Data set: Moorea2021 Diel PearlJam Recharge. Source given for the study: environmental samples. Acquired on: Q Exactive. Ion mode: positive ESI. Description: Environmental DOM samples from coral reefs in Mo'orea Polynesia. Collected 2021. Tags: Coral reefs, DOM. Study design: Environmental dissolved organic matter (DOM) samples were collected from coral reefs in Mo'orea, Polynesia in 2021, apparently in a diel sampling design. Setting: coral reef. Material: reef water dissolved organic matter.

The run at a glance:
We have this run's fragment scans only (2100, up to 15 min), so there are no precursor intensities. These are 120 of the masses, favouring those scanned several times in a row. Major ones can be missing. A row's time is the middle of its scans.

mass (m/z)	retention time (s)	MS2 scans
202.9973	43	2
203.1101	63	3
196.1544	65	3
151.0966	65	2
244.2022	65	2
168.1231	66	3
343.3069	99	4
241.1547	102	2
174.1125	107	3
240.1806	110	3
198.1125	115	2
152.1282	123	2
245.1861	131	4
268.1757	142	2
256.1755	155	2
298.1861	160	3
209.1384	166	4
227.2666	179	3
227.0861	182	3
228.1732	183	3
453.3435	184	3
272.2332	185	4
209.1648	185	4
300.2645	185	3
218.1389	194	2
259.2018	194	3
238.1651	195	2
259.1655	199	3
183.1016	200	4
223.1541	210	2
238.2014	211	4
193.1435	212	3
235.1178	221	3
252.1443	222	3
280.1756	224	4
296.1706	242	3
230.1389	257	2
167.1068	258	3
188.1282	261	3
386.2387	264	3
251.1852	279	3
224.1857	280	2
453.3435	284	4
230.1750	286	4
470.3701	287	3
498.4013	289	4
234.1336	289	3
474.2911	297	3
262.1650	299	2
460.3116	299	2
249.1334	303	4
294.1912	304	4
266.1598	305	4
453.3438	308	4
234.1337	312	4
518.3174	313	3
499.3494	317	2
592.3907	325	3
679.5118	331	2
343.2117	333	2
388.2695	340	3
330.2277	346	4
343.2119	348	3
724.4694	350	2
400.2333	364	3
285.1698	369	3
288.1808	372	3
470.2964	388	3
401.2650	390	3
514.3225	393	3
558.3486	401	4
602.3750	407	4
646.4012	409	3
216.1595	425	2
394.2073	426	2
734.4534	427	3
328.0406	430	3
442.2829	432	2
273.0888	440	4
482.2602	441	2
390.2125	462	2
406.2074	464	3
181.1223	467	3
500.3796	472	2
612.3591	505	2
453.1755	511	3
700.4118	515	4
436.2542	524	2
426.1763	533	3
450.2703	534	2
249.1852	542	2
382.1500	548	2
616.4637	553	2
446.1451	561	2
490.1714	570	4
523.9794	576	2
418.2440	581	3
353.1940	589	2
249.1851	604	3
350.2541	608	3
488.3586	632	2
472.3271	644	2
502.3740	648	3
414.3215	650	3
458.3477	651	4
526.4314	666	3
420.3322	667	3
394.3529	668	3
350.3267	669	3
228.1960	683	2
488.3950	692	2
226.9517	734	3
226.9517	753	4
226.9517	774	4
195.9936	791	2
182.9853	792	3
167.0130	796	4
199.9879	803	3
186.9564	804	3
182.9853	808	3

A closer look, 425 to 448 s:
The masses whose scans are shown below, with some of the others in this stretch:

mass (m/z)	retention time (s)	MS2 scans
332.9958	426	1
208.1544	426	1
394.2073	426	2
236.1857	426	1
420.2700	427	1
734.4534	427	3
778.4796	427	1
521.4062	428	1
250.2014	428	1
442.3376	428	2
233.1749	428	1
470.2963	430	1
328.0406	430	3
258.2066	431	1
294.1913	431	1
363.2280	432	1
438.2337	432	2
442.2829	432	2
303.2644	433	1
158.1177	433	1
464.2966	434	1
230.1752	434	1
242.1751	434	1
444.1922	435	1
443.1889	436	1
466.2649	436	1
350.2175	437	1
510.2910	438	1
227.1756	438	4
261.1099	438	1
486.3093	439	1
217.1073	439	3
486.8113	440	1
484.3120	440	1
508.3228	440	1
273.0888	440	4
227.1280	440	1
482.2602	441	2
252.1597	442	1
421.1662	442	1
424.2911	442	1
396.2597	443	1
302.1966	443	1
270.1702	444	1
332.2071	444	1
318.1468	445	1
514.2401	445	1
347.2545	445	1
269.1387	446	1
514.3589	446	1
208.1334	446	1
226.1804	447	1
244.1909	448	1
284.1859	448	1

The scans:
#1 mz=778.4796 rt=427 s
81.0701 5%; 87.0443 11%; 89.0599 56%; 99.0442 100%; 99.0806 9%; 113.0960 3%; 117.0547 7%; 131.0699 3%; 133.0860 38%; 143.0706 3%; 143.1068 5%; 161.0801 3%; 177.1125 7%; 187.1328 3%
Ion C35H72NO17+, likely [M+NH4]+ of C35H68O17; structure open.
Assigned peaks:
  81.0701: C6H9+
  87.0443: C4H7O2+
  89.0599: C4H9O2+
  99.0442: C5H7O2+
  99.0806: C6H11O+
  117.0547: C5H9O3+
  133.0860: C6H13O3+
  143.1068: C8H15O2+
  177.1125: C8H17O4+
Possible structures for C35H68O17 [M+NH4]+ (probability):
  C#CCOCCOCCOCCOCCOCCOCCOCCOCCOCCOCCOCCOCCOCCOCCOCCOCCO: 0.16
  something else: 0.84

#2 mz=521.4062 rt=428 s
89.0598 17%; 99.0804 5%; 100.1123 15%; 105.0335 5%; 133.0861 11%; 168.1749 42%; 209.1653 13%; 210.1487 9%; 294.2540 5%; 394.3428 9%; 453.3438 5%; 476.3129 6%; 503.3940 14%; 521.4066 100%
Ion C29H53N4O4+, likely [M+H]+ of C29H52N4O4; structure open.
Assigned peaks:
  99.0804: C6H11O+
  100.1123: C6H14N+
  105.0335: C7H5O+
  168.1749: C11H22N+
  209.1653: C12H21N2O+
  210.1487: C12H20NO2+
  294.2540: C17H32N3O+
  394.3428: C23H44N3O2+
  453.3438: C24H45N4O4+ loss of C5H8
  503.3940: C29H51N4O3+ loss of H2O
  521.4066: C29H53N4O4+ precursor

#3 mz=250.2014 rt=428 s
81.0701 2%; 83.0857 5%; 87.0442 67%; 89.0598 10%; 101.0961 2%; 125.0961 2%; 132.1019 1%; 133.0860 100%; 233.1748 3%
Ion formula C12H28NO4+; adduct and structure open.
Assigned peaks:
  83.0857: C6H11+
  87.0442: C4H7O2+
  89.0598: C4H9O2+
  133.0860: C6H13O3+
Possible structures for C12H24O4 [M+NH4]+ (probability):
  2,2,3,3-tetramethyl-1,4,7,10-tetraoxacyclododecane, CC1(C)OCCOCCOCCOC1(C)C: 0.13
  2-[2-(2-hex-1-enoxyethoxy)ethoxy]ethanol, CCCCC=COCCOCCOCCO: 0.03
  something else: 0.84

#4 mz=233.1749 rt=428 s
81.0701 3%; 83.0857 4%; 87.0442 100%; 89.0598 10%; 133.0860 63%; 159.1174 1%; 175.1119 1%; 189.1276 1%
Ion C12H25O4+, likely [M+H]+ of C12H24O4; structure open.
Assigned peaks:
  83.0857: C6H11+
  87.0442: C4H7O2+
  89.0598: C4H9O2+
  133.0860: C6H13O3+

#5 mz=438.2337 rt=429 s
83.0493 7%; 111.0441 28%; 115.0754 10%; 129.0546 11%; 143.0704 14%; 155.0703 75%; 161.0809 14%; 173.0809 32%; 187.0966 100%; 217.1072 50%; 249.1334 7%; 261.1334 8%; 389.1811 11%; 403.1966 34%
Ion C19H36NO10+, likely [M+NH4]+ of C19H32O10; structure open.
Assigned peaks:
  83.0493: C5H7O+
  111.0441: C6H7O2+
  115.0754: C6H11O2+
  129.0546: C6H9O3+
  143.0704: C7H11O3+
  155.0703: C8H11O3+
  161.0809: C7H13O4+
  173.0809: C8H13O4+
  187.0966: C9H15O4+
  217.1072: C10H17O5+
  249.1334: C11H21O6+
  261.1334: C12H21O6+
  389.1811: C18H29O9+
  403.1966: C19H31O9+ loss of H2O + NH3

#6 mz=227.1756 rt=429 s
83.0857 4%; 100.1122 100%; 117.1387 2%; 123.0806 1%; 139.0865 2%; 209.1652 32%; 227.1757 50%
Ion formula C12H23N2O2+; adduct and structure open.
Assigned peaks:
  100.1122: C6H14N+
  209.1652: C12H21N2O+ loss of H2O
  227.1757: C12H23N2O2+ precursor

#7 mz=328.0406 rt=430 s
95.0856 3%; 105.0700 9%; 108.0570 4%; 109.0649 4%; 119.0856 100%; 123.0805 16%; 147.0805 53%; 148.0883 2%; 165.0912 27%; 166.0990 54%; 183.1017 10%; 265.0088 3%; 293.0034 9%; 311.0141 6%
By mass alone: 123.0805 C8H11O+, 119.0856 C9H11+, 105.0700 C8H9+. Formula candidates: C14H15ClNO4S+, score 0.36. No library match.

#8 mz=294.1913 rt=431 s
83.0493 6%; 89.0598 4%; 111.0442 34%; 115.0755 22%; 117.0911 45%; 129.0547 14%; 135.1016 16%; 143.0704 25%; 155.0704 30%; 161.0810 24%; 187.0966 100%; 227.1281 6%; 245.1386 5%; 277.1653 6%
Ion C13H28NO6+, likely [M+NH4]+ of C13H24O6; structure open.
Assigned peaks:
  83.0493: C5H7O+
  89.0598: C4H9O2+
  111.0442: C6H7O2+
  115.0755: C6H11O2+
  117.0911: C6H13O2+
  129.0547: C6H9O3+
  135.1016: C6H15O3+
  143.0704: C7H11O3+
  155.0704: C8H11O3+
  161.0810: C7H13O4+
  227.1281: C12H19O4+
  245.1386: C12H21O5+
  277.1653: C13H25O6+ loss of NH3

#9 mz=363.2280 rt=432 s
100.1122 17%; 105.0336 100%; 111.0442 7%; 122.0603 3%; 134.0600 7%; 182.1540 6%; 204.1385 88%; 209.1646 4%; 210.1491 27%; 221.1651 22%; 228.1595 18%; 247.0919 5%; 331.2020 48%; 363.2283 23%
Ion C20H31N2O4+, likely [M+H]+ of C20H30N2O4; structure open. Likely class: Benzene and substituted derivatives.
Assigned peaks:
  100.1122: C6H14N+
  105.0336: C7H5O+
  111.0442: C6H7O2+
  134.0600: C8H8NO+
  182.1540: C11H20NO+
  204.1385: C13H18NO+
  209.1646: C12H21N2O+
  210.1491: C12H20NO2+
  221.1651: C13H21N2O+
  228.1595: C12H22NO3+
  331.2020: C19H27N2O3+ loss of CH4O
  363.2283: C20H31N2O4+ precursor

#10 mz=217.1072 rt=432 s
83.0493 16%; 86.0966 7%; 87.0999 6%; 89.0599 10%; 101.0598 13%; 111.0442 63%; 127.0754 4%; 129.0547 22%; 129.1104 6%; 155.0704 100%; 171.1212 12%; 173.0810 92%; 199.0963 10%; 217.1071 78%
Ion formula C10H17O5+; adduct and structure open.
Assigned peaks:
  83.0493: C5H7O+
  89.0599: C4H9O2+
  101.0598: C5H9O2+
  111.0442: C6H7O2+
  127.0754: C7H11O2+ loss of C3H6O3
  129.0547: C6H9O3+ loss of C4H8O2
  155.0704: C8H11O3+ loss of C2H6O2
  173.0810: C8H13O4+ loss of C2H4O
  199.0963: C10H15O4+ loss of H2O
  217.1071: C10H17O5+ precursor

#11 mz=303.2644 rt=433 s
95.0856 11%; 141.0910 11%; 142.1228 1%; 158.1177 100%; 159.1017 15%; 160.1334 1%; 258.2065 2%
Formula candidates: C16H35N2O3+, score 0.87. The first would be C16H34N2O3 as [M+H]+. Under C16H35N2O3+: fragment formulas: 159.1017 C8H15O3+, 158.1177 C8H16NO2+, 141.0910 C8H13O2+, 95.0856 C7H11+. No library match.

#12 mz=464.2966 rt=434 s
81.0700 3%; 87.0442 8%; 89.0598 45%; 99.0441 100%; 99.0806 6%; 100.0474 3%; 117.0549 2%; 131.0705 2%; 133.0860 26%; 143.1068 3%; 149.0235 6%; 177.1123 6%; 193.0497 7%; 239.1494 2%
By mass alone: 133.0860 C6H13O3+, 99.0806 C6H11O+, 99.0441 C5H7O2+, 89.0598 C4H9O2+, 87.0442 C4H7O2+. Formula candidates: C21H42N3O8+, score 0.09. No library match.

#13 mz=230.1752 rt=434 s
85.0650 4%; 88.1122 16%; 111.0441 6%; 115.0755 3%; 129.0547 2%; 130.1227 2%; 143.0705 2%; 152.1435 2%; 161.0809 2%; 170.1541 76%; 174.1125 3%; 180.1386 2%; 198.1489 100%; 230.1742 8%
Ion C12H24NO3+, likely [M+H]+ of C12H23NO3; structure open.
Assigned peaks:
  85.0650: C5H9O+
  88.1122: C5H14N+
  111.0441: C6H7O2+
  170.1541: C10H20NO+ loss of C2H4O2
  198.1489: C11H20NO2+ loss of CH4O
  230.1742: C12H24NO3+ precursor

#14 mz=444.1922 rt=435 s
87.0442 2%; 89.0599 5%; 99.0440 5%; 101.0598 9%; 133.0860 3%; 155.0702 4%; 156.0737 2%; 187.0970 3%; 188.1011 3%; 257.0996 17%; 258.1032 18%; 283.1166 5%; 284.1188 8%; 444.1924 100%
Best ion formula, uncertain: C19H32NaO10+. The selected precursor is its M+1 isotope peak.

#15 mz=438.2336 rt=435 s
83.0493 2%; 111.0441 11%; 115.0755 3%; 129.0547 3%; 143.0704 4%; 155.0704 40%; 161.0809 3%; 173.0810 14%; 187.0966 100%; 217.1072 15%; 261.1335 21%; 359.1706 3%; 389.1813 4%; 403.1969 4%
Ion C19H36NO10+, likely [M+NH4]+ of C19H32O10; structure open.
Assigned peaks:
  111.0441: C6H7O2+
  143.0704: C7H11O3+
  155.0704: C8H11O3+
  173.0810: C8H13O4+
  187.0966: C9H15O4+
  217.1072: C10H17O5+
  261.1335: C12H21O6+
  403.1969: C19H31O9+ loss of H2O + NH3

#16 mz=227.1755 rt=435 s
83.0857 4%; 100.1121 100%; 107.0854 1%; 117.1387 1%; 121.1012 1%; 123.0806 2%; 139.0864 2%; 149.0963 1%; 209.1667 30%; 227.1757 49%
Ion formula C12H23N2O2+; adduct and structure open.
Assigned peaks:
  100.1121: C6H14N+
  227.1757: C12H23N2O2+ precursor

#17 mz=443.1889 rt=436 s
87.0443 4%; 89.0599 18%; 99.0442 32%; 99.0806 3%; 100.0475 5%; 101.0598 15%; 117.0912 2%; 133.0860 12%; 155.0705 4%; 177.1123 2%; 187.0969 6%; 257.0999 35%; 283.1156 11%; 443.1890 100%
Appears at about the same time as scan 5, and the two masses fit one molecule, C19H32O10, as [M+NH4]+ there and [M+Na]+ here. The ion is then C19H32NaO10+.
Assigned peaks:
  87.0443: C4H7O2+
  89.0599: C4H9O2+
  99.0442: C5H7O2+
  99.0806: C6H11O+
  101.0598: C5H9O2+
  117.0912: C6H13O2+
  133.0860: C6H13O3+
  155.0705: C8H11O3+
  177.1123: C8H17O4+
  187.0969: C9H15O4+
  257.0999: C10H18NaO6+
  283.1156: C12H20NaO6+
  443.1890: C19H32NaO10+ precursor

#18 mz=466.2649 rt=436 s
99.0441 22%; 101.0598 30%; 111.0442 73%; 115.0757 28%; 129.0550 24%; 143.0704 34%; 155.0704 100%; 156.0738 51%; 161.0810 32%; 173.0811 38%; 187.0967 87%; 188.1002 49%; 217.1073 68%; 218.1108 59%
Ion C21H40NO10+, likely [M+NH4]+ of C21H36O10; structure open.
Assigned peaks:
  99.0441: C5H7O2+
  101.0598: C5H9O2+
  111.0442: C6H7O2+
  115.0757: C6H11O2+
  129.0550: C6H9O3+
  143.0704: C7H11O3+
  155.0704: C8H11O3+
  161.0810: C7H13O4+
  173.0811: C8H13O4+
  187.0967: C9H15O4+
  217.1073: C10H17O5+

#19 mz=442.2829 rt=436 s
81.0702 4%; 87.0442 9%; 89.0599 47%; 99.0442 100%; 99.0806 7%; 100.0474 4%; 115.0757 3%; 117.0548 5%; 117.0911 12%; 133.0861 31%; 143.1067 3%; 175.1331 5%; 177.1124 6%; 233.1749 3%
By mass alone: 133.0861 C6H13O3+, 117.0911 C6H13O2+, 117.0548 C5H9O3+, 99.0806 C6H11O+, 99.0442 C5H7O2+, 89.0599 C4H9O2+, 87.0442 C4H7O2+. No confident formula. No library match.

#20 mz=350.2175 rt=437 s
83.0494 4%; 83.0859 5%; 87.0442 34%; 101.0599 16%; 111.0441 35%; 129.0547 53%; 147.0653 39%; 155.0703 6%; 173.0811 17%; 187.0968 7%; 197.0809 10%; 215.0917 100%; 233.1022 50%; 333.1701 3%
Best ion formula, uncertain: C16H32NO7+. This ion alone may not settle the call.
Assigned peaks:
  83.0494: C5H7O+
  83.0859: C6H11+
  87.0442: C4H7O2+
  101.0599: C5H9O2+
  111.0441: C6H7O2+
  129.0547: C6H9O3+
  147.0653: C6H11O4+
  155.0703: C8H11O3+
  173.0811: C8H13O4+
  187.0968: C9H15O4+
  233.1022: C10H17O6+

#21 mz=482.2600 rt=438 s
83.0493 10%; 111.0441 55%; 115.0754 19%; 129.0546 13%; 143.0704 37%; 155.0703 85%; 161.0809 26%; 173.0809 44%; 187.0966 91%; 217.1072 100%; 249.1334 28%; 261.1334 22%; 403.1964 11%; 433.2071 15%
Ion C21H40NO11+, likely [M+NH4]+ of C21H36O11; structure open.
Assigned peaks:
  83.0493: C5H7O+
  111.0441: C6H7O2+
  115.0754: C6H11O2+
  129.0546: C6H9O3+
  143.0704: C7H11O3+
  155.0703: C8H11O3+
  161.0809: C7H13O4+
  173.0809: C8H13O4+
  187.0966: C9H15O4+
  217.1072: C10H17O5+
  249.1334: C11H21O6+
  261.1334: C12H21O6+
  403.1964: C19H31O9+
  433.2071: C20H33O10+

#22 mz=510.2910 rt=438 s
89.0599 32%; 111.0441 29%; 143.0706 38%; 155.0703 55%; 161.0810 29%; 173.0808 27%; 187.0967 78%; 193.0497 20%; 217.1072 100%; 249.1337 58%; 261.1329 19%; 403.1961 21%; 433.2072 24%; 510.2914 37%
Ion C23H44NO11+, likely [M+NH4]+ of C23H40O11; structure open.
Assigned peaks:
  89.0599: C4H9O2+
  111.0441: C6H7O2+
  143.0706: C7H11O3+
  155.0703: C8H11O3+
  161.0810: C7H13O4+
  173.0808: C8H13O4+
  187.0967: C9H15O4+
  193.0497: C10H9O4+
  217.1072: C10H17O5+
  249.1337: C11H21O6+
  261.1329: C12H21O6+
  433.2072: C20H33O10+
  510.2914: C23H44NO11+ precursor

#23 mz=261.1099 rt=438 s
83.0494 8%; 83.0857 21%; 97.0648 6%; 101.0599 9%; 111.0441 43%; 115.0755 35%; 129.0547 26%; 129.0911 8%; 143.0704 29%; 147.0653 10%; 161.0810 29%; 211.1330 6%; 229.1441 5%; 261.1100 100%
Ion C13H18NaO4+, likely [M+Na]+ of C13H18O4; structure open.
Assigned peaks:
  83.0494: C5H7O+
  83.0857: C6H11+
  97.0648: C6H9O+
  101.0599: C5H9O2+
  111.0441: C6H7O2+
  115.0755: C6H11O2+
  129.0547: C6H9O3+
  129.0911: C7H13O2+
  143.0704: C7H11O3+
  147.0653: C6H11O4+
  161.0810: C7H13O4+
  261.1100: C13H18NaO4+ precursor

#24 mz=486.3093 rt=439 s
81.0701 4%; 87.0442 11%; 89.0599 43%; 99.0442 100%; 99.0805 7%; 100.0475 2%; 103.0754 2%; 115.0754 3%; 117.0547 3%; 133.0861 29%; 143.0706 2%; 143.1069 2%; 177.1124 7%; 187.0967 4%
Best ion formula, uncertain: C22H46NO10+. The selected precursor is its M+2 isotope peak.

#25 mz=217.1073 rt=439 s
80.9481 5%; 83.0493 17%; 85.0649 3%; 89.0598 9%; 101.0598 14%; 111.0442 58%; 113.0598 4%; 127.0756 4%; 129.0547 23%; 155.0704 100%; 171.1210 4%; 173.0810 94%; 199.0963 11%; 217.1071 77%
Ion formula C10H17O5+; adduct and structure open.
Assigned peaks:
  83.0493: C5H7O+
  89.0598: C4H9O2+
  101.0598: C5H9O2+
  111.0442: C6H7O2+
  127.0756: C7H11O2+ loss of C3H6O3
  129.0547: C6H9O3+ loss of C4H8O2
  155.0704: C8H11O3+ loss of C2H6O2
  173.0810: C8H13O4+ loss of C2H4O
  199.0963: C10H15O4+ loss of H2O
  217.1071: C10H17O5+ precursor

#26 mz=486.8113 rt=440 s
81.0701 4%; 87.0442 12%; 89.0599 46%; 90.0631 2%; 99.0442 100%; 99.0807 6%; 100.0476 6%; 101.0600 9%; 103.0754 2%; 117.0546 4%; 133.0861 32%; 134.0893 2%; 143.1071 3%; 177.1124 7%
By mass alone: 133.0861 C6H13O3+, 101.0600 C5H9O2+, 99.0807 C6H11O+, 99.0442 C5H7O2+, 89.0599 C4H9O2+, 87.0442 C4H7O2+. No confident formula. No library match.

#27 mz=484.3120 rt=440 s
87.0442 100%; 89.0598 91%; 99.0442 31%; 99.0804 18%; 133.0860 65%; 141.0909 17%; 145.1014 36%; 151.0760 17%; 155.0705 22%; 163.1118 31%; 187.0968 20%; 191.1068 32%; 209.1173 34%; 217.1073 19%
Ion C22H46NO10+, likely [M+NH4]+ of C22H42O10; structure open.
Assigned peaks:
  87.0442: C4H7O2+
  89.0598: C4H9O2+
  99.0442: C5H7O2+
  99.0804: C6H11O+
  133.0860: C6H13O3+
  141.0909: C8H13O2+
  145.1014: C11H13+
  151.0760: C9H11O2+
  155.0705: C8H11O3+
  163.1118: C11H15O+
  187.0968: C9H15O4+
  191.1068: C12H15O2+
  209.1173: C12H17O3+
  217.1073: C10H17O5+

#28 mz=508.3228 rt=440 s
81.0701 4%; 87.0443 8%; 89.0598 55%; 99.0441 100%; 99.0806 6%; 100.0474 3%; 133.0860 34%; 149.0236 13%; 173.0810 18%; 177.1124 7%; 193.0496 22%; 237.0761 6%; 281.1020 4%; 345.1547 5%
By mass alone: 133.0860 C6H13O3+, 99.0806 C6H11O+, 99.0441 C5H7O2+, 89.0598 C4H9O2+, 87.0443 C4H7O2+. No confident formula. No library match.

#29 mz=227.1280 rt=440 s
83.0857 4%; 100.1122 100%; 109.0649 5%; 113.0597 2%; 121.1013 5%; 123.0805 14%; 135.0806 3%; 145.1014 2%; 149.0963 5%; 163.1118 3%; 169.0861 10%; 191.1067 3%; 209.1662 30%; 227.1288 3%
Ion C12H19O4+, likely [M+H]+ of C12H18O4; structure open. Some main peaks are unassigned, so the spectrum may be mixed.

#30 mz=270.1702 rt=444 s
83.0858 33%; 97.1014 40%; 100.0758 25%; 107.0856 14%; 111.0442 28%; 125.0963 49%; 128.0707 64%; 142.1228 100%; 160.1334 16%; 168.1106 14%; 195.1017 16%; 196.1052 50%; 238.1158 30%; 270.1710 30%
Ion formula C14H24NO4+; adduct and structure open.
Assigned peaks:
  83.0858: C6H11+
  97.1014: C7H13+
  100.0758: C5H10NO+
  107.0856: C8H11+
  111.0442: C6H7O2+
  125.0963: C8H13O+
  128.0707: C6H10NO2+
  142.1228: C8H16NO+
  160.1334: C8H18NO2+
  195.1017: C11H15O3+ loss of C3H9NO
  270.1710: C14H24NO4+ precursor

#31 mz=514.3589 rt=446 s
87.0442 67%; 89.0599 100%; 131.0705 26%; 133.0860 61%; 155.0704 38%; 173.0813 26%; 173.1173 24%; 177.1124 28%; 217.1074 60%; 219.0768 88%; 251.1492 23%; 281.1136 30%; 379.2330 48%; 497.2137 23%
Ion C24H52NO10+, likely [M+NH4]+ of C24H48O10; structure open.
Assigned peaks:
  87.0442: C4H7O2+
  89.0599: C4H9O2+
  131.0705: C6H11O3+
  133.0860: C6H13O3+
  155.0704: C8H11O3+
  173.0813: C8H13O4+
  173.1173: C9H17O3+
  177.1124: C8H17O4+
  217.1074: C10H17O5+
  251.1492: C11H23O6+

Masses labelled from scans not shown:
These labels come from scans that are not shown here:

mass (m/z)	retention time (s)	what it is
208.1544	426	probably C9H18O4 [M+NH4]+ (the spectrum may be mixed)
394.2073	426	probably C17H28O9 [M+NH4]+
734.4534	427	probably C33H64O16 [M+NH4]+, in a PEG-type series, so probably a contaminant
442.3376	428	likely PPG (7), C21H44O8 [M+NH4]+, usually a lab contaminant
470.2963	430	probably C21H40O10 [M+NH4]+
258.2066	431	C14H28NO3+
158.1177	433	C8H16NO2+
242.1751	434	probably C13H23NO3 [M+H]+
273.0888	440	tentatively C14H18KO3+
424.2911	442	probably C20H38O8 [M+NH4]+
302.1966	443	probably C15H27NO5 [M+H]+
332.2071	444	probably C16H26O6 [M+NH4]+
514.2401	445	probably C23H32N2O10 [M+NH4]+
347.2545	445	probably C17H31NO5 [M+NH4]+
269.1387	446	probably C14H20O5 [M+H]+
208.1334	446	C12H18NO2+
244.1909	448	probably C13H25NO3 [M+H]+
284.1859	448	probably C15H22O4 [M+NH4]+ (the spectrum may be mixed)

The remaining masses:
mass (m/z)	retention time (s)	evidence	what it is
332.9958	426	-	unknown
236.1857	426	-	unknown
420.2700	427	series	probably a PEG-type polymer or detergent, one of a series with steps of C2H4O
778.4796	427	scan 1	probably C35H68O17 [M+NH4]+, in a PEG-type series, so probably a contaminant
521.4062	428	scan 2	probably C29H52N4O4 [M+H]+
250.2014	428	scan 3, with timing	probably [M+NH4]+ of the molecule that gives 233.1749 (C12H24O4)
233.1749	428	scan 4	probably C12H24O4 [M+H]+
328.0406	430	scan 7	unknown
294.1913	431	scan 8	probably C13H24O6 [M+NH4]+
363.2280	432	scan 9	probably C20H30N2O4 [M+H]+
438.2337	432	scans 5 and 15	probably C19H32O10 [M+NH4]+
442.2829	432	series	probably a PEG-type polymer or detergent, one of a series with steps of C2H4O
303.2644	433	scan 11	unknown
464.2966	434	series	probably a PEG-type polymer or detergent, one of a series with steps of C2H4O
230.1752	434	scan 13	probably C12H23NO3 [M+H]+
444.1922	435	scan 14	perhaps an isotope peak of C19H32NaO10+
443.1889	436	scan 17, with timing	probably [M+Na]+ of the molecule that gives 438.2337 (C19H32O10)
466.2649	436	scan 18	probably C21H36O10 [M+NH4]+
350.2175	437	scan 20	tentatively C16H32NO7+
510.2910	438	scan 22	probably C23H40O11 [M+NH4]+
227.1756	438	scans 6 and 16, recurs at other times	C12H23N2O2+ (perhaps background, or a peak's tail)
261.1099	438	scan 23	probably C13H18O4 [M+Na]+
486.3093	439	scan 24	perhaps an isotope peak of C22H46NO10+, in a PEG-type series, so probably a contaminant
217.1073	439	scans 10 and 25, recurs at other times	C10H17O5+ (perhaps background, or a peak's tail)
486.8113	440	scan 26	unknown
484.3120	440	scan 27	probably C22H42O10 [M+NH4]+
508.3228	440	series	probably a PEG-type polymer or detergent, one of a series with steps of C2H4O
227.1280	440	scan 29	probably C12H18O4 [M+H]+ (the spectrum may be mixed)
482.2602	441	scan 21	probably C21H36O11 [M+NH4]+
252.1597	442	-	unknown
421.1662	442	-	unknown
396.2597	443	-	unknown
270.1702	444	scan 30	C14H24NO4+
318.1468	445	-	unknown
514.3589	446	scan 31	probably C24H48O10 [M+NH4]+
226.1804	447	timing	probably [M+H-H2O]+ of the molecule that gives 244.1909 (C13H25NO3)

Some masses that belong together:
- At 428 s, 2 masses probably come from one molecule, C12H24O4: 233.1749 [M+H]+ and 250.2014 [M+NH4]+.
- At 432 s, 2 masses probably come from one molecule, C19H32O10: 438.2337 [M+NH4]+ and 443.1889 [M+Na]+.
- At 448 s, 2 masses probably come from one molecule, C13H25NO3: 244.1909 [M+H]+ and 226.1804 [M+H-H2O]+.